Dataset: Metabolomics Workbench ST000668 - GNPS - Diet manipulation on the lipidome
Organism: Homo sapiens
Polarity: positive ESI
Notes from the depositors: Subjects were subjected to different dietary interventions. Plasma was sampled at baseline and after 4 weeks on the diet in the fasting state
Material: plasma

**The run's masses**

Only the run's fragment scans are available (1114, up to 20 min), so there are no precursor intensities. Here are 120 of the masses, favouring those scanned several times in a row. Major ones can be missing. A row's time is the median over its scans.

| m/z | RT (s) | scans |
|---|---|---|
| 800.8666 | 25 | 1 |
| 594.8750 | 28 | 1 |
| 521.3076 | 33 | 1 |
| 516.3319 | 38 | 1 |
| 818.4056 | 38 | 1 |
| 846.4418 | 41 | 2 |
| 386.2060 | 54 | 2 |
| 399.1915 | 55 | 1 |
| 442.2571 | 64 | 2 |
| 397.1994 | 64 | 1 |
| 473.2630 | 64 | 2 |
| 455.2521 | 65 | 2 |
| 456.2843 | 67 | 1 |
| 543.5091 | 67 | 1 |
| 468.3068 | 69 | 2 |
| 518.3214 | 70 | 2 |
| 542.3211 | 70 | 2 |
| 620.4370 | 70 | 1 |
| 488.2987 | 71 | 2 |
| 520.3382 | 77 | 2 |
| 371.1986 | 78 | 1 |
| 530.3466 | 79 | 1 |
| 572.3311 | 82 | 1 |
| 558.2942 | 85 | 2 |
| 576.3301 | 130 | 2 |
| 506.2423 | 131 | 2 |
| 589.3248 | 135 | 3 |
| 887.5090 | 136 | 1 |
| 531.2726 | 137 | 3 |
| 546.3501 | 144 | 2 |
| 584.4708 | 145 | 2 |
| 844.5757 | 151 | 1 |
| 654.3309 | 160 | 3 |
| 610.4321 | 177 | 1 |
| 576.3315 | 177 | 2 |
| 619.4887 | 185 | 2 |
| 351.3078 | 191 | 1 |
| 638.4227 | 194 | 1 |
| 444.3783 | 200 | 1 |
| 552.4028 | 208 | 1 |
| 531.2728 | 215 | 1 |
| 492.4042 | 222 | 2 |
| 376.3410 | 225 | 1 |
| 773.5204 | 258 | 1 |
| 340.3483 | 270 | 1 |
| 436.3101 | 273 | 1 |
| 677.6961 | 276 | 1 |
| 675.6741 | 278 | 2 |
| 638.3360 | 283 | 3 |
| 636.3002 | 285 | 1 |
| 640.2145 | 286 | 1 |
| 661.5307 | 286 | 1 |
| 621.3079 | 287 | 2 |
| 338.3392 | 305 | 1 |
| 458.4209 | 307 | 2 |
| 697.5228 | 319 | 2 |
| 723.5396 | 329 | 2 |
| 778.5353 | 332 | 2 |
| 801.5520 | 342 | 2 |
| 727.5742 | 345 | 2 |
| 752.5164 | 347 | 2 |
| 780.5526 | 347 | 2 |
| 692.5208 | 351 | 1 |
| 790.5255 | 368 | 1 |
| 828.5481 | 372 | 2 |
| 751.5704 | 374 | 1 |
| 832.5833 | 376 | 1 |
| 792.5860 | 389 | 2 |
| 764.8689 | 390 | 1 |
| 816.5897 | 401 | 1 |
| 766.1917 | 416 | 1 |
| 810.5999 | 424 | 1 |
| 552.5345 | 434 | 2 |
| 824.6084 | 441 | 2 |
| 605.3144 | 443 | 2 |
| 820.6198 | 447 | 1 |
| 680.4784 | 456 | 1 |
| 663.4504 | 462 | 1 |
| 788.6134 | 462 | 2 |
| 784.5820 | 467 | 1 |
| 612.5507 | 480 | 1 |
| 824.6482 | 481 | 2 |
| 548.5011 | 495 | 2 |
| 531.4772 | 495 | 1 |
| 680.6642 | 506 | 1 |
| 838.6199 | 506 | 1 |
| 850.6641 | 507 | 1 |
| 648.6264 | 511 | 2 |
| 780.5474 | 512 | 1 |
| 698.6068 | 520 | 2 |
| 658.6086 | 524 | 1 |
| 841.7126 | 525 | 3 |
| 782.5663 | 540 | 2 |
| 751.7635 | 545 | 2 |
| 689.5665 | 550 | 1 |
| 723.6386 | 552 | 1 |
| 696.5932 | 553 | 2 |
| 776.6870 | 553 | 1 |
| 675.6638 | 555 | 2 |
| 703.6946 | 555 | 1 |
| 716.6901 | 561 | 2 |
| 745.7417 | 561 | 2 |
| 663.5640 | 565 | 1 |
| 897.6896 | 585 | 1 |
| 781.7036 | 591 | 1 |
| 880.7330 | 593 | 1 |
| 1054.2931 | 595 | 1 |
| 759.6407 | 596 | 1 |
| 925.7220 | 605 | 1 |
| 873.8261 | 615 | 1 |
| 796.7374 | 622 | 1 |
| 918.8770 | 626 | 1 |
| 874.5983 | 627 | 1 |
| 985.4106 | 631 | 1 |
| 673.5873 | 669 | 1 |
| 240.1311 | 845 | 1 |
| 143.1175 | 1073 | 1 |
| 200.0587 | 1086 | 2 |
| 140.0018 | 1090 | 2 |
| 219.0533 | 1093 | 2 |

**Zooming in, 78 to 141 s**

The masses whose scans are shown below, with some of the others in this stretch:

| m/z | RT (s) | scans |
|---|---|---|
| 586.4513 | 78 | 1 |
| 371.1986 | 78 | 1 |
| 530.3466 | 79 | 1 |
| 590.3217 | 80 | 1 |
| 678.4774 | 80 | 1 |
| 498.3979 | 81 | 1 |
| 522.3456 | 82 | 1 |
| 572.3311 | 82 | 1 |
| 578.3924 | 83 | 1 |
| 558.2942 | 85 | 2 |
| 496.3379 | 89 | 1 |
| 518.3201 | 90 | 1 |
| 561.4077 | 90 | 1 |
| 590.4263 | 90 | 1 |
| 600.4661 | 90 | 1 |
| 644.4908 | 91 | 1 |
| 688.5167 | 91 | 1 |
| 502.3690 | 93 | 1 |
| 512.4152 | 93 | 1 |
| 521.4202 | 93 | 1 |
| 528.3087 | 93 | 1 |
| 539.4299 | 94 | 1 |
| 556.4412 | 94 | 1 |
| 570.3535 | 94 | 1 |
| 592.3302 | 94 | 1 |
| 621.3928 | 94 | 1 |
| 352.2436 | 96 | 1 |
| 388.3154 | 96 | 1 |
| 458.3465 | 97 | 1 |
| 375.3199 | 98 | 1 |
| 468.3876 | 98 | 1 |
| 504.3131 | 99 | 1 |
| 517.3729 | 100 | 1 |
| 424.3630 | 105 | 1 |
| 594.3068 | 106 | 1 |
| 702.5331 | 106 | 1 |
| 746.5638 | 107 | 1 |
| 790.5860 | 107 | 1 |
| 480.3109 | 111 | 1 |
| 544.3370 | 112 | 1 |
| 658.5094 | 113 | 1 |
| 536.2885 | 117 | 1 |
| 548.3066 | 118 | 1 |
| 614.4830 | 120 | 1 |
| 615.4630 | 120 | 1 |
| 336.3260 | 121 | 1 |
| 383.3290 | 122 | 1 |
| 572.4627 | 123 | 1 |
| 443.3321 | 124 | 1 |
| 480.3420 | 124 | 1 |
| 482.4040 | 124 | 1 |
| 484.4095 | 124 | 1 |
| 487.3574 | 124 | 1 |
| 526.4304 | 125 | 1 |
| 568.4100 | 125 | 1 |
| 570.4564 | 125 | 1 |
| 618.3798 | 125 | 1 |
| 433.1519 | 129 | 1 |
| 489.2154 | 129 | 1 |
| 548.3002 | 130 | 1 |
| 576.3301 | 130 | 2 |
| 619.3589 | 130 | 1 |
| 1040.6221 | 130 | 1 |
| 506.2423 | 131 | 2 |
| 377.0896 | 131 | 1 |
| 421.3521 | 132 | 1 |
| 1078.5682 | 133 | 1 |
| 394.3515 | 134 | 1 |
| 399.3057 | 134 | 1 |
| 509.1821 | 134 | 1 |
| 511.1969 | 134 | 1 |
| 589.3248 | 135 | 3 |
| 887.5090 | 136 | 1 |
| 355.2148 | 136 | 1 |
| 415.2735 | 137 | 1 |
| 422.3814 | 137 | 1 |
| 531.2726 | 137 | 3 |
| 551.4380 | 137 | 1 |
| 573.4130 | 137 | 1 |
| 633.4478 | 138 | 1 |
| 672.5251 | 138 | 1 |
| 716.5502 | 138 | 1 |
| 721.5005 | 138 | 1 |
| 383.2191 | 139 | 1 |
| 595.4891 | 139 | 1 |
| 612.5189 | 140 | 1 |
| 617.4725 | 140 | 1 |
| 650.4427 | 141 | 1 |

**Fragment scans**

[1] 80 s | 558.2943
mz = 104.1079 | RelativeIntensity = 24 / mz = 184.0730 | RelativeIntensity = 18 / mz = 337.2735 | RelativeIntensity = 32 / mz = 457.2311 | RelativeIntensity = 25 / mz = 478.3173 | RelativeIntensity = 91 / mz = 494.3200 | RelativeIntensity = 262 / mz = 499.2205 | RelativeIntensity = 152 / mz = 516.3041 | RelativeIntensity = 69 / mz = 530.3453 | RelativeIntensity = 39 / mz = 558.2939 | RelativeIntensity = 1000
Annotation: Losses from the precursor: C3H9N to 499.2205. Tentative formulas, best first: C26H50KNO7P+ 0.09. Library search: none.

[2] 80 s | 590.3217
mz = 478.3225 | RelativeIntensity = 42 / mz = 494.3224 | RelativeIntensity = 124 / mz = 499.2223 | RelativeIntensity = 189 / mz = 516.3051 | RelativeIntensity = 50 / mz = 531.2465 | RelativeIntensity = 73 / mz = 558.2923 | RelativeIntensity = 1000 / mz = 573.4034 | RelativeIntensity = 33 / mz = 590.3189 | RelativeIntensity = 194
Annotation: Tentative composition C30H50NNaO7P+. Another ion of the same compound would help confirm this.
Peaks: 590.3189 = precursor | 558.2923 = C29H46NNaO6P+ loss of CH4O | 531.2465 = C27H41NaO7P+ loss of C3H9N

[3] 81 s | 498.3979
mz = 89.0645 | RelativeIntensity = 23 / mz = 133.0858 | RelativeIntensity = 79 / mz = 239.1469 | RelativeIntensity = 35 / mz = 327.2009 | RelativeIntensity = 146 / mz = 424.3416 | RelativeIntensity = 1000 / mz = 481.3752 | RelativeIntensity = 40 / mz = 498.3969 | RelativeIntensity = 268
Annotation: The ion is C25H56NO8+. This scan alone may not settle the call.

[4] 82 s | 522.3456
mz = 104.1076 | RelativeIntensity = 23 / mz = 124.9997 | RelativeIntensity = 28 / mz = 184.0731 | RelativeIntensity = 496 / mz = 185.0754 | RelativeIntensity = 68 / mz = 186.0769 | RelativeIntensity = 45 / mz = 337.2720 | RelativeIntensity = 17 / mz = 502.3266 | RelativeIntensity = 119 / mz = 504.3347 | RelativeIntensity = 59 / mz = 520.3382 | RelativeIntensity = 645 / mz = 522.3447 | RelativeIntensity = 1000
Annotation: Tentative composition C26H51NO7P+. What was isolated is the M+2 isotope of that ion.

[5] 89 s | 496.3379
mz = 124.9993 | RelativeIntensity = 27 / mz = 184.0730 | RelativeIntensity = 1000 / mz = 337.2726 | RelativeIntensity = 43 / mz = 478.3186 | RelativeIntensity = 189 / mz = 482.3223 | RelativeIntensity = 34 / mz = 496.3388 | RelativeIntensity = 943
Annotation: The ion is C24H51NO7P+. Likely class: Glycerophospholipids.
Peaks: 496.3388 = precursor | 337.2726 = C21H37O3+ | 184.0730 = C5H15NO4P+

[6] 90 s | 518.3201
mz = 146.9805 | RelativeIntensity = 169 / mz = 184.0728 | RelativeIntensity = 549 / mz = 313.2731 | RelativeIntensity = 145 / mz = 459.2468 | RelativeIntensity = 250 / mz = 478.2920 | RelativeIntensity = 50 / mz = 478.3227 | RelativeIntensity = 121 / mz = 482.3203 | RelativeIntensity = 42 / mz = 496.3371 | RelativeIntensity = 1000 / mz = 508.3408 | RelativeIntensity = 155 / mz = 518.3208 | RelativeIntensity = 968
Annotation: The ion is C24H50NNaO7P+. Likely class: Glycerophospholipids.
Peaks: 518.3208 = precursor | 482.3203 = C23H49NO7P+ loss of CHNa | 459.2468 = C21H41NaO7P+ loss of C3H9N | 313.2731 = C19H37O3+ | 146.9805 = C2H5NaO4P+

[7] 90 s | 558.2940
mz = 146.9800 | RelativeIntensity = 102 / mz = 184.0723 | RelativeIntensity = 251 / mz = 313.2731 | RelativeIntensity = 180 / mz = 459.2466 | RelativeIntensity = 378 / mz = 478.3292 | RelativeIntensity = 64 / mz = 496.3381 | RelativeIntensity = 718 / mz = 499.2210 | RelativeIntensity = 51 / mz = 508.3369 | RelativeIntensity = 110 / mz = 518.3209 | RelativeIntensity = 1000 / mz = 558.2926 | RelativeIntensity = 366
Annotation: A weak lead: LPC 18:2, C26H50NO7P, [M+K]+. Another ion of the same compound would help confirm this.
Peaks: 558.2926 = precursor | 518.3209 = C26H49NO7P+ loss of HK | 499.2210 = C23H41KO7P+ loss of C3H9N | 478.3292 = C26H49KNO4+ loss of HPO3 | 313.2731 = C19H37O3+

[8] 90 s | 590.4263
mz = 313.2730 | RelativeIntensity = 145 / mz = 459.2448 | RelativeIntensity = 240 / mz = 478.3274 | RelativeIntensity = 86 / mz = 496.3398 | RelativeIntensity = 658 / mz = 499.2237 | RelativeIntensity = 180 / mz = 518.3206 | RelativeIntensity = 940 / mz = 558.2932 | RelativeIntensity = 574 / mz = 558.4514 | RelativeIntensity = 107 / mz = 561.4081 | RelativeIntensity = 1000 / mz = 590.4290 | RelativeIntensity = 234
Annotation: Tentative composition C31H60NO9+. This scan alone may not settle the call. Much of the strong signal is not assigned to this ion.

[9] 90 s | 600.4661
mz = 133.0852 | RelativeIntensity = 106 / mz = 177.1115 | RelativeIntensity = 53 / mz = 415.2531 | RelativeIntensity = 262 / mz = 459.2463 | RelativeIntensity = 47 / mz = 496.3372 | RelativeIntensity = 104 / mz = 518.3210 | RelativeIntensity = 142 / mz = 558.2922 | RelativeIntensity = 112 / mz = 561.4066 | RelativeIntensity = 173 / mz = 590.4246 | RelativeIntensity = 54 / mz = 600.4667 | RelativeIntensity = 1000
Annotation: [M+NH4]+ of C30H62O10; a weak lead is Polidocanol, CCCCCCCCCCCCOCCOCCOCCOCCOCCOCCOCCOCCOCCO or something close to it.

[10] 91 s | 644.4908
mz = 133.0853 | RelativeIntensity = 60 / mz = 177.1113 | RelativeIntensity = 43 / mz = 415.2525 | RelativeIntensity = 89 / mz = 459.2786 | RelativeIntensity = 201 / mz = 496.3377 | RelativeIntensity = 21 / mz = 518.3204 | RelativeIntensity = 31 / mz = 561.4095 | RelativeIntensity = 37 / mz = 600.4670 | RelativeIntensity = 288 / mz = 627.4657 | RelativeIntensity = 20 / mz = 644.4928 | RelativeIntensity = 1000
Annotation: C32H70NO11+; most likely C32H66O11 as [M+NH4]+. No structure assigned.
Ranked candidates for C32H66O11 [M+NH4]+: 49% CCCCCCCCCCCCOCCOCCOCCOCCOCCOCCOCCOCCOCCOCCO | 51% none of these
Peaks: 644.4928 = precursor | 627.4657 = C32H67O11+ loss of NH3 | 459.2786 = C20H43O11+ loss of C12H27N | 415.2525 = C18H39O10+ | 177.1113 = C8H17O4+ | 133.0853 = C6H13O3+

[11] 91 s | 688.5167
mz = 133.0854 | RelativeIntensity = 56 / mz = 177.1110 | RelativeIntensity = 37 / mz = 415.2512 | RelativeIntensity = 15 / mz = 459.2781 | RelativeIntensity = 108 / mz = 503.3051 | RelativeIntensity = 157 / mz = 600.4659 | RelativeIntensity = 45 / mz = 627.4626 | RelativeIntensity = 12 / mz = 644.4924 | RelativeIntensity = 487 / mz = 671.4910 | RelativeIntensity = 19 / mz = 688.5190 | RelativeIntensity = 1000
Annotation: Tentative composition C34H74NO12+. This scan alone may not settle the call.

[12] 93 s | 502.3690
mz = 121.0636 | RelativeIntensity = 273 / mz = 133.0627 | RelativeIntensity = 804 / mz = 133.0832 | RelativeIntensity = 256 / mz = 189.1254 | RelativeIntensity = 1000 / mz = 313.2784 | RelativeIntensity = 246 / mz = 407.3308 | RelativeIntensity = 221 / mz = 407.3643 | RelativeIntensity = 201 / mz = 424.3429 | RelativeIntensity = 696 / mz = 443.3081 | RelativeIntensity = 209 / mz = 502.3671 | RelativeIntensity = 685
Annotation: No confident formula. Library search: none.

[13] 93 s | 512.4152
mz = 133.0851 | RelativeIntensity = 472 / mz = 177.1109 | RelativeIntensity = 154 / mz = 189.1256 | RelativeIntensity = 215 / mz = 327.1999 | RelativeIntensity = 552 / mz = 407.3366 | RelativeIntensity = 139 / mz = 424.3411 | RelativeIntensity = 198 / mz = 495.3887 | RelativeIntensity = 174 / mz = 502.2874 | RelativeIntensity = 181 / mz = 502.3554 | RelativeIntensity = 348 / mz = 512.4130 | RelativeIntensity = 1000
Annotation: Tentative composition C26H58NO8+.
Peaks: 512.4130 = precursor | 495.3887 = C26H55O8+ loss of NH3 | 424.3411 = C25H46NO4+ | 407.3366 = C22H47O6+ loss of C4H11NO2 | 327.1999 = C14H31O8+ loss of C12H27N | 177.1109 = C8H17O4+ | 133.0851 = C6H13O3+

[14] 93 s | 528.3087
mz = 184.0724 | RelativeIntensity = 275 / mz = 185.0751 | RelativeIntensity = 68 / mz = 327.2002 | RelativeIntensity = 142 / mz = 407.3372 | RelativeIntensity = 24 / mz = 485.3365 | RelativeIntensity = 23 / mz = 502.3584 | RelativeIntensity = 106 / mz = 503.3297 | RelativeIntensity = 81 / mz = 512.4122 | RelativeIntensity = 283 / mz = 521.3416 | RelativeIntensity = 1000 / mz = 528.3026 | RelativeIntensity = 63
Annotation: The ion is C27H47NO7P+. This scan alone may not settle the call. Much of the strong signal is not assigned to this ion.

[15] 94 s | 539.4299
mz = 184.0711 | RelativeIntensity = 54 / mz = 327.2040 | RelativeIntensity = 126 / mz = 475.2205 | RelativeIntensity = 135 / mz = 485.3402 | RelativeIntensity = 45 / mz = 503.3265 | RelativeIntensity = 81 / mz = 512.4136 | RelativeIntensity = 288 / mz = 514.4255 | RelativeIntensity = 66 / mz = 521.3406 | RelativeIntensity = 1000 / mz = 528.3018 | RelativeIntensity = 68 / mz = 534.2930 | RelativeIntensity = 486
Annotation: Tentative composition C32H59O6+. This scan alone may not settle the call. Much of the strong signal is not assigned to this ion.

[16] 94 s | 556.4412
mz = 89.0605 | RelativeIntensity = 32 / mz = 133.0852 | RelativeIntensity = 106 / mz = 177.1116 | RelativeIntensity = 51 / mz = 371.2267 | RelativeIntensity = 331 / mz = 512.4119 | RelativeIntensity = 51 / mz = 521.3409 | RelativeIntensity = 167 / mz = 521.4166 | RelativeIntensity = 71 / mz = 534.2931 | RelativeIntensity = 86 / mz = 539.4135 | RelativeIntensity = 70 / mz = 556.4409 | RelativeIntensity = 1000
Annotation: [M+NH4]+ of C28H58O9; a weak lead is Octaethylene glycol monododecyl ether, CCCCCCCCCCCCOCCOCCOCCOCCOCCOCCOCCOCCO or something close to it. Likely class: Organooxygen compounds. This scan alone may not settle the call.
Peaks: 556.4409 = precursor | 539.4135 = C28H59O9+ loss of NH3 | 371.2267 = C16H35O9+ loss of C12H27N | 177.1116 = C8H17O4+ | 133.0852 = C6H13O3+

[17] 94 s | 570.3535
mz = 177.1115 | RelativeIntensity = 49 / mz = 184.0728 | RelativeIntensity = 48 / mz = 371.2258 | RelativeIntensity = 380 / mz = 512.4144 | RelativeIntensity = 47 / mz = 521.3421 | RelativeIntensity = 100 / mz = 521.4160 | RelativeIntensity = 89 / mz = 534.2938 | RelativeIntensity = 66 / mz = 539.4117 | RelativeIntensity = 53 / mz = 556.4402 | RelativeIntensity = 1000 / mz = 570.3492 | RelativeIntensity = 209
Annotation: Tentative composition C30H53NO7P+. This scan alone may not settle the call. Much of the strong signal is not assigned to this ion.

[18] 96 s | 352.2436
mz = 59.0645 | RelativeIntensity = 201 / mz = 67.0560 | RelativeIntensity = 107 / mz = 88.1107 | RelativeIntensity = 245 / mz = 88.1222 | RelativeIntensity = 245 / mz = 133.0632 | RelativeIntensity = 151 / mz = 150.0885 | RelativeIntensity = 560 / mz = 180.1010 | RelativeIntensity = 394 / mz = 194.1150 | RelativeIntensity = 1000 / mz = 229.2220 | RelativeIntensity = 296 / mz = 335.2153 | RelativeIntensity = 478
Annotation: Tentative formulas, best first: C15H34N3O6+ 0.08. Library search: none.

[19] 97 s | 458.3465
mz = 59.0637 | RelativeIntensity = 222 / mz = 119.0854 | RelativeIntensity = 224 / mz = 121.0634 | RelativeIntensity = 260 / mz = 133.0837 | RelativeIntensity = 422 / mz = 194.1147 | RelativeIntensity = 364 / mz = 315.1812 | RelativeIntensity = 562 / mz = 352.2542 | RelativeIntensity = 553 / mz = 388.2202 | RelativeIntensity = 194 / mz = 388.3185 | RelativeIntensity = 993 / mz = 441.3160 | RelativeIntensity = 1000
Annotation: The ion is C25H48NO6+. This scan alone may not settle the call.

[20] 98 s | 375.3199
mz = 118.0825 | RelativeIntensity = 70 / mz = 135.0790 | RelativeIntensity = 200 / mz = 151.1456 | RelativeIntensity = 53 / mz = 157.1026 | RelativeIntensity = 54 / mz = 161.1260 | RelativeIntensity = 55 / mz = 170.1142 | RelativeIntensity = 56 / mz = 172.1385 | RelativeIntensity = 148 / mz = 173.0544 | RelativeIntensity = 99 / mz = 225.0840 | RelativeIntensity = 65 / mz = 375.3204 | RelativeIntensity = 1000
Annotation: Fragments with one fitting formula: 173.0544 C6H9N2O4+. No confident formula. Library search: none.

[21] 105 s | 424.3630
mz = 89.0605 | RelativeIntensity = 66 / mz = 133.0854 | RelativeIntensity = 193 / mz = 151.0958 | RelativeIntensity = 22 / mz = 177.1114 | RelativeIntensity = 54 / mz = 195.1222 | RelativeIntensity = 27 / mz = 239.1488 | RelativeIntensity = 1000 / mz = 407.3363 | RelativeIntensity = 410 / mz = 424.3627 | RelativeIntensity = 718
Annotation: Likely Laureth-5, CCCCCCCCCCCCOCCOCCOCCOCCOCCO or a close isomer (C22H46O6, [M+NH4]+). Likely class: Organooxygen compounds.
Peaks: 424.3627 = precursor | 407.3363 = C22H47O6+ loss of NH3 | 239.1488 = C10H23O6+ loss of C12H27N

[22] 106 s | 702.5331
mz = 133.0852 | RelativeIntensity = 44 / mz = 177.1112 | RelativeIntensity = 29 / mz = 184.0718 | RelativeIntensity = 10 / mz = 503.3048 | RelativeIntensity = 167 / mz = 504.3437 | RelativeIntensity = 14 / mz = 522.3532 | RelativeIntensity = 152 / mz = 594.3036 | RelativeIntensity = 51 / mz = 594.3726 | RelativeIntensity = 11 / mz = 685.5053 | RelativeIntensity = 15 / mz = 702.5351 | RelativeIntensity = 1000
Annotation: Tentative composition C35H76NO12+.
Ranked candidates for C35H72O12 [M+NH4]+: 17% CCCCCCCCCCCCCOCCOCCOCCOCCOCCOCCOCCOCCOCCOCCOCCO | 6% CCCCCCCCCCCC(C)OCCOCCOCCOCCOCCOCCOCCOCCOCCOCCOCCO (in silico) | 77% none of these
Peaks: 702.5351 = precursor | 685.5053 = C35H73O12+ loss of NH3 | 503.3048 = C22H47O12+ loss of C13H29N | 177.1112 = C8H17O4+ | 133.0852 = C6H13O3+

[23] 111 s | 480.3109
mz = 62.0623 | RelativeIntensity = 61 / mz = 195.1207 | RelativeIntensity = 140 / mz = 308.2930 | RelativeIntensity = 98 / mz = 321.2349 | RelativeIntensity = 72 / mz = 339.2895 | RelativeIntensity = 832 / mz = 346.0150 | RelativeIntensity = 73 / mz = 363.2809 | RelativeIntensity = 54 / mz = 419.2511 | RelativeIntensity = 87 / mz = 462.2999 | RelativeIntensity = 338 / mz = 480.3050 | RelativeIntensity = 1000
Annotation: C23H47NO7P+; most likely C23H46NO7P as [M+H]+. No structure assigned. Likely class: Glycerophospholipids.
Peaks: 480.3050 = precursor | 339.2895 = C21H39O3+ loss of C2H8NO4P | 308.2930 = C20H38NO+ loss of C3H9O6P

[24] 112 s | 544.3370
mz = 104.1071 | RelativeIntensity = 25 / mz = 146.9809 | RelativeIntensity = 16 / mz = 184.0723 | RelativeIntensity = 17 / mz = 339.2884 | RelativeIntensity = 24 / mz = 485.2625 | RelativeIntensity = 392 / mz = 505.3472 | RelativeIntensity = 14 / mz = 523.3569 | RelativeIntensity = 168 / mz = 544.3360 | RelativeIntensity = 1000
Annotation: C26H52NNaO7P+; most likely C26H52NO7P as [M+Na]+. No structure assigned. Likely class: Glycerophospholipids.
Peaks: 544.3360 = precursor | 485.2625 = C23H43NaO7P+ loss of C3H9N | 339.2884 = C21H39O3+ | 146.9809 = C2H5NaO4P+ | 104.1071 = C5H14NO+

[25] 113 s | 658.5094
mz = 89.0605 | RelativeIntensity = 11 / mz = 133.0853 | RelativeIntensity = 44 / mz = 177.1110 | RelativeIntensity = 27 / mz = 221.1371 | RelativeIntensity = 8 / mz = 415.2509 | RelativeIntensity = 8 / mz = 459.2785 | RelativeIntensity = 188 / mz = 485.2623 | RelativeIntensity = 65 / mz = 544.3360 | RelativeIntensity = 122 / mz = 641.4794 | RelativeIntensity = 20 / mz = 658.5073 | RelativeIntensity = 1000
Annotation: Tentative composition C33H72NO11+. This scan alone may not settle the call.
Ranked candidates for C33H68O11 [M+NH4]+: 18% CCCCCCCCCCCC(C)OCCOCCOCCOCCOCCOCCOCCOCCOCCOCCO | 7% C13-Alcohol-10-ethoxylate, CCCCCCCCCCCCCOCCOCCOCCOCCOCCOCCOCCOCCOCCOCCO | 75% none of these
Peaks: 658.5073 = precursor | 641.4794 = C33H69O11+ loss of NH3 | 459.2785 = C20H43O11+ loss of C13H29N | 415.2509 = C18H39O10+ | 221.1371 = C10H21O5+ | 177.1110 = C8H17O4+ | 133.0853 = C6H13O3+

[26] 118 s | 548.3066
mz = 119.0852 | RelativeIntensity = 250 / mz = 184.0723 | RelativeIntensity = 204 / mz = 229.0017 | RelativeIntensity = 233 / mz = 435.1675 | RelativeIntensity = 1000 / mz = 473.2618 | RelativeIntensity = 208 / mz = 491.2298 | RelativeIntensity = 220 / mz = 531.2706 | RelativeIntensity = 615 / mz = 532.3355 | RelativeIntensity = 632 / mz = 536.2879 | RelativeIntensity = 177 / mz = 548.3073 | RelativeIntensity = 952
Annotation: Fragments with one fitting formula: 119.0852 C9H11+. No confident formula. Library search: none.

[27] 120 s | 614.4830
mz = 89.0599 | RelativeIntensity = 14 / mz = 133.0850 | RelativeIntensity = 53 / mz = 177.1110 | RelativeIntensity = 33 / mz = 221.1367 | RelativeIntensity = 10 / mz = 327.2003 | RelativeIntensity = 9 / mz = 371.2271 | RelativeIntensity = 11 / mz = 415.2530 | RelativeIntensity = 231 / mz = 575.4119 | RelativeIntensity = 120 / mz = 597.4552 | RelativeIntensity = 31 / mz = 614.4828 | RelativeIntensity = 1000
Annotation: C31H68NO10+; most likely C31H64O10 as [M+NH4]+. No structure assigned.
Ranked candidates for C31H64O10 [M+NH4]+: 7% CCCCCCCCCCCC(C)OCCOCCOCCOCCOCCOCCOCCOCCOCCO (in silico) | 6% CCCCCCCCCCCCCOCCOCCOCCOCCOCCOCCOCCOCCOCCO | 3% CCCCCCCC(CCCCC)OCCOCCOCCOCCOCCOCCOCCOCCOCCO | 3% CC(C)CCCCCCCCCCOCCOCCOCCOCCOCCOCCOCCOCCOCCO | 81% none of these
Peaks: 614.4828 = precursor | 597.4552 = C31H65O10+ loss of NH3 | 415.2530 = C18H39O10+ loss of C13H29N | 371.2271 = C16H35O9+ | 221.1367 = C10H21O5+ | 177.1110 = C8H17O4+ | 133.0850 = C6H13O3+ | 89.0599 = C4H9O2+

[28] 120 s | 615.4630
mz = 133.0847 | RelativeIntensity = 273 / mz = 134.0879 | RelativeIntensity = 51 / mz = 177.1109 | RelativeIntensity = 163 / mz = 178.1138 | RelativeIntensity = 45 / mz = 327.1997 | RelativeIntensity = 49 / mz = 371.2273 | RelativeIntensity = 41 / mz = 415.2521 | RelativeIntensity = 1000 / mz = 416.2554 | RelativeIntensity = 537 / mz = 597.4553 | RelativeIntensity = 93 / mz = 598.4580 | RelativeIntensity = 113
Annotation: Tentative formulas, best first: C35H67O6S+ 0.10. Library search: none.

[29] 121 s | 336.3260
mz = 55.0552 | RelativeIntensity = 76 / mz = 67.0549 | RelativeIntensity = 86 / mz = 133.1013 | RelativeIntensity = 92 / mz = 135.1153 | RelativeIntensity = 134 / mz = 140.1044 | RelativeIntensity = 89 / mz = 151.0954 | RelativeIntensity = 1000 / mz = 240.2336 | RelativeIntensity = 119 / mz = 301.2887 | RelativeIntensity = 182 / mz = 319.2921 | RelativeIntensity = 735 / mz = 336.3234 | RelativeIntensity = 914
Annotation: Tentative composition C22H42NO+. Much of the strong signal is not assigned to this ion.

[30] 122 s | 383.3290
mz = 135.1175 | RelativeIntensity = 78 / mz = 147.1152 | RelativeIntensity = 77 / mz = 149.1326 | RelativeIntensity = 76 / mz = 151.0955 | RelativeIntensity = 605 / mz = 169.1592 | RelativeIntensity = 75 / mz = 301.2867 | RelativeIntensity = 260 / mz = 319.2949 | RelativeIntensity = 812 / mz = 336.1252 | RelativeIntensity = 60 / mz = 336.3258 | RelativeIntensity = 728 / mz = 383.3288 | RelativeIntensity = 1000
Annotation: Fragments with one fitting formula: 169.1592 C11H21O+, 149.1326 C11H17+. No confident formula. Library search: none.

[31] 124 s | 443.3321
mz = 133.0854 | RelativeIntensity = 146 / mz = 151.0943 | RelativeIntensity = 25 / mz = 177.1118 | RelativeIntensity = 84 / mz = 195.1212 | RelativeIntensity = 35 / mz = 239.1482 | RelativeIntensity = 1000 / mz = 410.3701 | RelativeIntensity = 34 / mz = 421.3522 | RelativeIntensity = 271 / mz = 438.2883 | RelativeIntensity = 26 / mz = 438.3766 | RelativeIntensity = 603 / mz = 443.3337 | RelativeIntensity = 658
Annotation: C23H48NaO6+; most likely C23H48O6 as [M+Na]+. No structure assigned. Likely class: Organooxygen compounds. Another ion of the same compound would help confirm this.
Peaks: 443.3337 = precursor | 239.1482 = C10H23O6+

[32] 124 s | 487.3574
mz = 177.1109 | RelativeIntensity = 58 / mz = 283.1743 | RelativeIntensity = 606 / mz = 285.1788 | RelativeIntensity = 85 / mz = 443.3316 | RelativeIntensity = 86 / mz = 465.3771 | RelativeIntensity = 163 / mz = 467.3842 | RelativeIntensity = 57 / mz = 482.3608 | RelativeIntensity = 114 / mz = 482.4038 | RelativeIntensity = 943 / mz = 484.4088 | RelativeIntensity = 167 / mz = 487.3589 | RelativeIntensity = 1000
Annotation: Tentative composition C25H52NaO7+.

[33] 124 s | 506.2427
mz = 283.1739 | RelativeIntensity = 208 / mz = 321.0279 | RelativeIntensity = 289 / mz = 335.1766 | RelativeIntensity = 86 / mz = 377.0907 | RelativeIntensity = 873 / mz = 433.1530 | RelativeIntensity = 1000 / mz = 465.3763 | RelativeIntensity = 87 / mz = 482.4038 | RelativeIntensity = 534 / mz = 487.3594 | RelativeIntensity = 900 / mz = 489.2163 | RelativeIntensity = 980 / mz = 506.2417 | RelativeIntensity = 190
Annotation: C23H42NO7P2+; most likely C23H38O7P2 as [M+NH4]+. No structure assigned.
Ranked candidates for C23H38O7P2 [M+NH4]+: 18% CC(C)(C)c1cc(C(C)(C)C)c(OP2OCC3(CO2)COP(=O)(O)OC3)c(C(C)(C)C)c1 (in silico) | 82% none of these
Peaks: 506.2417 = precursor | 489.2163 = C23H39O7P2+ loss of NH3 | 433.1530 = C19H31O7P2+ loss of C4H11N | 377.0907 = C15H23O7P2+ loss of C8H19N | 335.1766 = C19H28O3P+ | 321.0279 = C11H15O7P2+ loss of C12H27N

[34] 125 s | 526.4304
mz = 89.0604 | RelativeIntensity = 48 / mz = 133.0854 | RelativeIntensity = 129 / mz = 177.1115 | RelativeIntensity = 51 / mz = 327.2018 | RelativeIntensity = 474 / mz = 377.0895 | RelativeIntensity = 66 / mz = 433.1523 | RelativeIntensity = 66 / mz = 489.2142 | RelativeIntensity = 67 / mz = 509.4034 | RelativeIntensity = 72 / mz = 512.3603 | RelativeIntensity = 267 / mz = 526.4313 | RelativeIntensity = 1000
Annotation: Tentative composition C27H60NO8+.
Peaks: 526.4313 = precursor | 509.4034 = C27H57O8+ loss of NH3 | 327.2018 = C14H31O8+ loss of C13H29N

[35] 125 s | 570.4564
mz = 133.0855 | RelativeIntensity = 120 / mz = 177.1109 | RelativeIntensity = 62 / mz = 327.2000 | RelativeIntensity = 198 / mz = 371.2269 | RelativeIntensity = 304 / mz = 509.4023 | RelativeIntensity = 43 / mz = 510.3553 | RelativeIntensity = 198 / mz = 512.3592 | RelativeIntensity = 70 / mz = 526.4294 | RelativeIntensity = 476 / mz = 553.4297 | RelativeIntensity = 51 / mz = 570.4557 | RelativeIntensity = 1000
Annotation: The ion is C29H64NO9+. This scan alone may not settle the call.

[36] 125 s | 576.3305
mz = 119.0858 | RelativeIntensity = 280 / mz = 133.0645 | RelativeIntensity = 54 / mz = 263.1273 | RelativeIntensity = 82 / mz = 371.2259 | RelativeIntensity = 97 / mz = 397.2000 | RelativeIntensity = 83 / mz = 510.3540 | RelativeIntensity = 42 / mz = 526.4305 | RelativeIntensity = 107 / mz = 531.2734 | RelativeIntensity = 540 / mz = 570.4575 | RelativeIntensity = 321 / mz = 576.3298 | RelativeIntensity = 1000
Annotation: Losses from the precursor: C2H7N to 531.2734. Fragments with one fitting formula: 119.0858 C9H11+. No confident formula. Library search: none.

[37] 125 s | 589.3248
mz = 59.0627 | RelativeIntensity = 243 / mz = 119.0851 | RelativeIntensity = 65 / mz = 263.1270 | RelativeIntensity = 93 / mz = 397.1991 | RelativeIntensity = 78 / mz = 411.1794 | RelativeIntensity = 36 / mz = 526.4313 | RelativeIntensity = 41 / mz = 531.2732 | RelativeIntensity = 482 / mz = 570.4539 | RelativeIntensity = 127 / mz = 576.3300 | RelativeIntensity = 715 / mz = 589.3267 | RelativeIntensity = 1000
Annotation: Tentative composition C35H45N2O6+. Another ion of the same compound would help confirm this.

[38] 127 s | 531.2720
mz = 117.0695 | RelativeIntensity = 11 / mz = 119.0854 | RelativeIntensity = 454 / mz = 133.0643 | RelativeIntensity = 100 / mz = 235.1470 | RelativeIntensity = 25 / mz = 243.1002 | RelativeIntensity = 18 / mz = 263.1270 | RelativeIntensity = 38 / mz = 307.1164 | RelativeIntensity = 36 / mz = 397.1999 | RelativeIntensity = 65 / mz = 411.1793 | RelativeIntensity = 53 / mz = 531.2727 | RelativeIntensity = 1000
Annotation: Tentative composition C33H39O6+. Another ion of the same compound would help confirm this.
Peaks: 531.2727 = precursor | 411.1793 = C24H27O6+ loss of C9H12 | 397.1999 = C24H29O5+ loss of C9H10O | 307.1164 = C16H19O6+ | 263.1270 = C15H19O4+ | 235.1470 = C18H19+ | 133.0643 = C9H9O+ | 119.0854 = C9H11+

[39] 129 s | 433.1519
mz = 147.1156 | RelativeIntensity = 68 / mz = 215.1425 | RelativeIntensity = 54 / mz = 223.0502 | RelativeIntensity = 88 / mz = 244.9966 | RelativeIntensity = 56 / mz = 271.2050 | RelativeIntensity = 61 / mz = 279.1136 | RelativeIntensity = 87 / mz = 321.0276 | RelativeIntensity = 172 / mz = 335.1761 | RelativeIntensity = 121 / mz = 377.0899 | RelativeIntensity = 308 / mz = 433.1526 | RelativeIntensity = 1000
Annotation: Losses from the precursor: C4H8 to 377.0899, H3PO4 to 335.1761. Fragments with one fitting formula: 147.1156 C11H15+. Tentative formulas, best first: C21H26N2O6P+ 0.32; C24H27NaO4P+ 0.08. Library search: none.

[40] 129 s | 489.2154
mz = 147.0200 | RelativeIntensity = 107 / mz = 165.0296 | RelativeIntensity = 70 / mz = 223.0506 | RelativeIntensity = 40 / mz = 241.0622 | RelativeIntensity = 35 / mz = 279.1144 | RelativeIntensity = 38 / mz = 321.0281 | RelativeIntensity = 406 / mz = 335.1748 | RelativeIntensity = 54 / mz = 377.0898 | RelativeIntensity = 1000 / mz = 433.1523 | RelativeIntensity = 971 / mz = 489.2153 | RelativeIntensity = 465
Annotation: Elutes with scan 33, and together they fit one molecule, C23H38O7P2, as [M+NH4]+ there and [M+H]+ here. Without that clue: Losses from the precursor: C4H8 to 433.1523. Tentative formulas, best first: C28H35NaO4P+ 0.17. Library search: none.

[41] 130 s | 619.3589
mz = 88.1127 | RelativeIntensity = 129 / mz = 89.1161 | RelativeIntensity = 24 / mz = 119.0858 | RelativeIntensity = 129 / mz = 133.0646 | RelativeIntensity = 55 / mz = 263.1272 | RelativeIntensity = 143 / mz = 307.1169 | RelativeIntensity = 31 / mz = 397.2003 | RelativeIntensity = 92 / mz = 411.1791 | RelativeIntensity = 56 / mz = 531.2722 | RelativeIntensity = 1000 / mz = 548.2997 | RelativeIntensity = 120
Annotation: Fragments with one fitting formula: 119.0858 C9H11+, 88.1127 C5H14N+. No confident formula. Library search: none.

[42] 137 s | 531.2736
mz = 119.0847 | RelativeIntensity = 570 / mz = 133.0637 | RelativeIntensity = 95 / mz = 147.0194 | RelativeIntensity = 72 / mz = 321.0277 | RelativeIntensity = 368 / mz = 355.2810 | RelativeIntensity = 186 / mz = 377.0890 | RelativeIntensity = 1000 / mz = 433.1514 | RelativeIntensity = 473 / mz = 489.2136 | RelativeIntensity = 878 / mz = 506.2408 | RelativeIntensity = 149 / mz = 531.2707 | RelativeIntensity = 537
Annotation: Tentative composition C33H39O6+. Another ion of the same compound would help confirm this. Much of the strong signal is not assigned to this ion.

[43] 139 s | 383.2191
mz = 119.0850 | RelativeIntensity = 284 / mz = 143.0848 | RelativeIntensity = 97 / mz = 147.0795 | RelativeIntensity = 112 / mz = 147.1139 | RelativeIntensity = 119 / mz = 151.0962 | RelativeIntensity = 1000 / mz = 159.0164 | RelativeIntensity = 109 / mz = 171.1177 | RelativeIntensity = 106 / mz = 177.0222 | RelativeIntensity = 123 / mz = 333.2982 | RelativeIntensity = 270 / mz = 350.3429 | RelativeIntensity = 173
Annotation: Fragments with one fitting formula: 143.0848 C11H11+, 119.0850 C9H11+. No confident formula. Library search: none.

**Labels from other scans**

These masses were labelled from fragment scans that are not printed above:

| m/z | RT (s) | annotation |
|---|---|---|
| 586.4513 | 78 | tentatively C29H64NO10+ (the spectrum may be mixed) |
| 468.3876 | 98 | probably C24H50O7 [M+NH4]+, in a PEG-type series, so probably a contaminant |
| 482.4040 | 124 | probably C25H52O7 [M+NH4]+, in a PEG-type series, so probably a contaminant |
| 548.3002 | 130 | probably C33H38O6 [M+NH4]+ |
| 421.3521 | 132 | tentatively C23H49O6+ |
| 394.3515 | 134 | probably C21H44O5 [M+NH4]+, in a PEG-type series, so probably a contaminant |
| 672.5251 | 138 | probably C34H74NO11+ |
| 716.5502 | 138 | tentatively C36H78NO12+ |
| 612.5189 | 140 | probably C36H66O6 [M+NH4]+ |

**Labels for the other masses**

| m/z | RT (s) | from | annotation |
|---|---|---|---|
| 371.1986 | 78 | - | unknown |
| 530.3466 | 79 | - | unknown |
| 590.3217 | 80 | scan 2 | tentatively C30H50NNaO7P+ |
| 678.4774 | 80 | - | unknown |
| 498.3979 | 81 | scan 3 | probably C25H56NO8+ |
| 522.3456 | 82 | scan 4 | perhaps an isotope peak of C26H51NO7P+ |
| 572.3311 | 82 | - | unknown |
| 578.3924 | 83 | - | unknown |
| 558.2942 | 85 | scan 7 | tentatively LPC 18:2, C26H50NO7P [M+K]+ |
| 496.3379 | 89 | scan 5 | C24H51NO7P+ |
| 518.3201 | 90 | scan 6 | C24H50NNaO7P+ |
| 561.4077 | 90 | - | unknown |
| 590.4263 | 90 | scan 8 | tentatively C31H60NO9+ (the spectrum may be mixed) |
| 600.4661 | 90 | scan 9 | tentatively Polidocanol or an isomer, C30H62O10 [M+NH4]+, usually a lab contaminant |
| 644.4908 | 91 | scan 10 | probably C32H66O11 [M+NH4]+, in a PEG-type series, so probably a contaminant |
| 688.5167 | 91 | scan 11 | tentatively C34H74NO12+, in a PEG-type series, so probably a contaminant |
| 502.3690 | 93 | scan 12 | unknown |
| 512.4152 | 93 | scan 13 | tentatively C26H58NO8+, in a PEG-type series, so probably a contaminant |
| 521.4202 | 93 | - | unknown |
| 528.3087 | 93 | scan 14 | probably C27H47NO7P+ (the spectrum may be mixed) |
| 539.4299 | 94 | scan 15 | tentatively C32H59O6+ (the spectrum may be mixed) |
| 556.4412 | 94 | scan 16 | tentatively Octaethylene glycol monododecyl ether or an isomer, C28H58O9 [M+NH4]+, usually a lab contaminant |
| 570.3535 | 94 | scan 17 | tentatively C30H53NO7P+ (the spectrum may be mixed) |
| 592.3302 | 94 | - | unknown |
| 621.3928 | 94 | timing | probably [M+K]+ of the molecule that gives 600.4661 (tentatively Polidocanol or an isomer), usually a lab contaminant |
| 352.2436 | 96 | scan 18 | unknown |
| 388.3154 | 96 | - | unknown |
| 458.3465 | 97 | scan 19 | probably C25H48NO6+ |
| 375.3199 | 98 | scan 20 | unknown |
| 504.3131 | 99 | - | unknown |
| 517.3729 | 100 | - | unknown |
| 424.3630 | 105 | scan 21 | likely Laureth-5 or an isomer, C22H46O6 [M+NH4]+, usually a lab contaminant |
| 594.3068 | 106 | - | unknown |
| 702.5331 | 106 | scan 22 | tentatively C35H76NO12+, in a PEG-type series, so probably a contaminant |
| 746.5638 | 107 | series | likely a PEG-type polymer or detergent, one of a series with steps of C2H4O |
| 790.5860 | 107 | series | likely a PEG-type polymer or detergent, one of a series with steps of C2H4O |
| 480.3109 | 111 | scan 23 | probably C23H46NO7P [M+H]+ |
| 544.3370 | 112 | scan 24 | probably C26H52NO7P [M+Na]+ |
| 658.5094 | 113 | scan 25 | tentatively C33H72NO11+, in a PEG-type series, so probably a contaminant |
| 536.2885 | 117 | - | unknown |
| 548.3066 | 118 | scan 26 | unknown |
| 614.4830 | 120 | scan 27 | probably C31H64O10 [M+NH4]+, in a PEG-type series, so probably a contaminant |
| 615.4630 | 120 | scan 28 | unknown |
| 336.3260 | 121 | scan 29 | tentatively C22H42NO+ (the spectrum may be mixed) |
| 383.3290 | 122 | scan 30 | unknown |
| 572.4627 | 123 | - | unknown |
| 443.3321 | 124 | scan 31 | probably C23H48O6 [M+Na]+ |
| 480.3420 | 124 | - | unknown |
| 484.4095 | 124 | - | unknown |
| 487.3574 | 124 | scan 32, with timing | probably [M+Na]+ of the molecule that gives 482.4040 (C25H52O7), in a PEG-type series, so probably a contaminant |
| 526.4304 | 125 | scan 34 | tentatively C27H60NO8+, in a PEG-type series, so probably a contaminant |
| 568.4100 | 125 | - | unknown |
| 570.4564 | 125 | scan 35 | probably C29H64NO9+, in a PEG-type series, so probably a contaminant |
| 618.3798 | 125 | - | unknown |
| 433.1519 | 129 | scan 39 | unknown |
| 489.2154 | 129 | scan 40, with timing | probably [M+H]+ of the molecule that gives 506.2423 (C23H38O7P2) |
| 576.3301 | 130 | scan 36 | unknown |
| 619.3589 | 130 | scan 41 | unknown |
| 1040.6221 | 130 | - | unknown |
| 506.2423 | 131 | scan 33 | probably C23H38O7P2 [M+NH4]+ |
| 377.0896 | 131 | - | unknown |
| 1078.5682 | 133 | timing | probably [2M+NH4]+ of the molecule that gives 548.3002 (C33H38O6) |
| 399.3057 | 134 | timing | probably [M+Na]+ of the molecule that gives 394.3515 (C21H44O5), in a PEG-type series, so probably a contaminant |
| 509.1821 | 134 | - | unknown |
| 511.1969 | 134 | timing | probably [M+Na]+ of the molecule that gives 506.2423 (C23H38O7P2) |
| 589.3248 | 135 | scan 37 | tentatively C35H45N2O6+ |
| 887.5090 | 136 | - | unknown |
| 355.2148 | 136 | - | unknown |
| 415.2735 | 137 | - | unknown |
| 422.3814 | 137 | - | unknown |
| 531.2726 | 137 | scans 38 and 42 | tentatively C33H39O6+ |
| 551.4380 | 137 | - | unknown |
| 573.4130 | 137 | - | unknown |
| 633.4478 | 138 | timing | probably [M+K]+ of the molecule that gives 612.5189 (C36H66O6) |
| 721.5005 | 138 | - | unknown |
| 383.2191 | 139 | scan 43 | unknown |
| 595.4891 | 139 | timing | probably [M+H]+ of the molecule that gives 612.5189 (C36H66O6) |
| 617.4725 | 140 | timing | probably [M+Na]+ of the molecule that gives 612.5189 (C36H66O6) |
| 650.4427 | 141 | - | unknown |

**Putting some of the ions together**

- At 90 s, 2 masses probably come from one molecule, tentatively Polidocanol or an isomer (C30H62O10), usually a lab contaminant: 600.4661 [M+NH4]+ and 621.3928 [M+K]+.
- At 124 s, 2 masses probably come from one molecule, C25H52O7, in a PEG-type series, so probably a contaminant: 482.4040 [M+NH4]+ and 487.3574 [M+Na]+.
- At 130 s, 2 masses probably come from one molecule, C33H38O6: 548.3002 [M+NH4]+ and 1078.5682 [2M+NH4]+.
- At 131 s, 3 masses probably come from one molecule, C23H38O7P2: 506.2423 [M+NH4]+, 489.2154 [M+H]+ and 511.1969 [M+Na]+.
- At 134 s, 2 masses probably come from one molecule, C21H44O5, in a PEG-type series, so probably a contaminant: 394.3515 [M+NH4]+ and 399.3057 [M+Na]+.
- At 140 s, 4 masses probably come from one molecule, C36H66O6: 612.5189 [M+NH4]+, 595.4891 [M+H]+, 617.4725 [M+Na]+ and 633.4478 [M+K]+.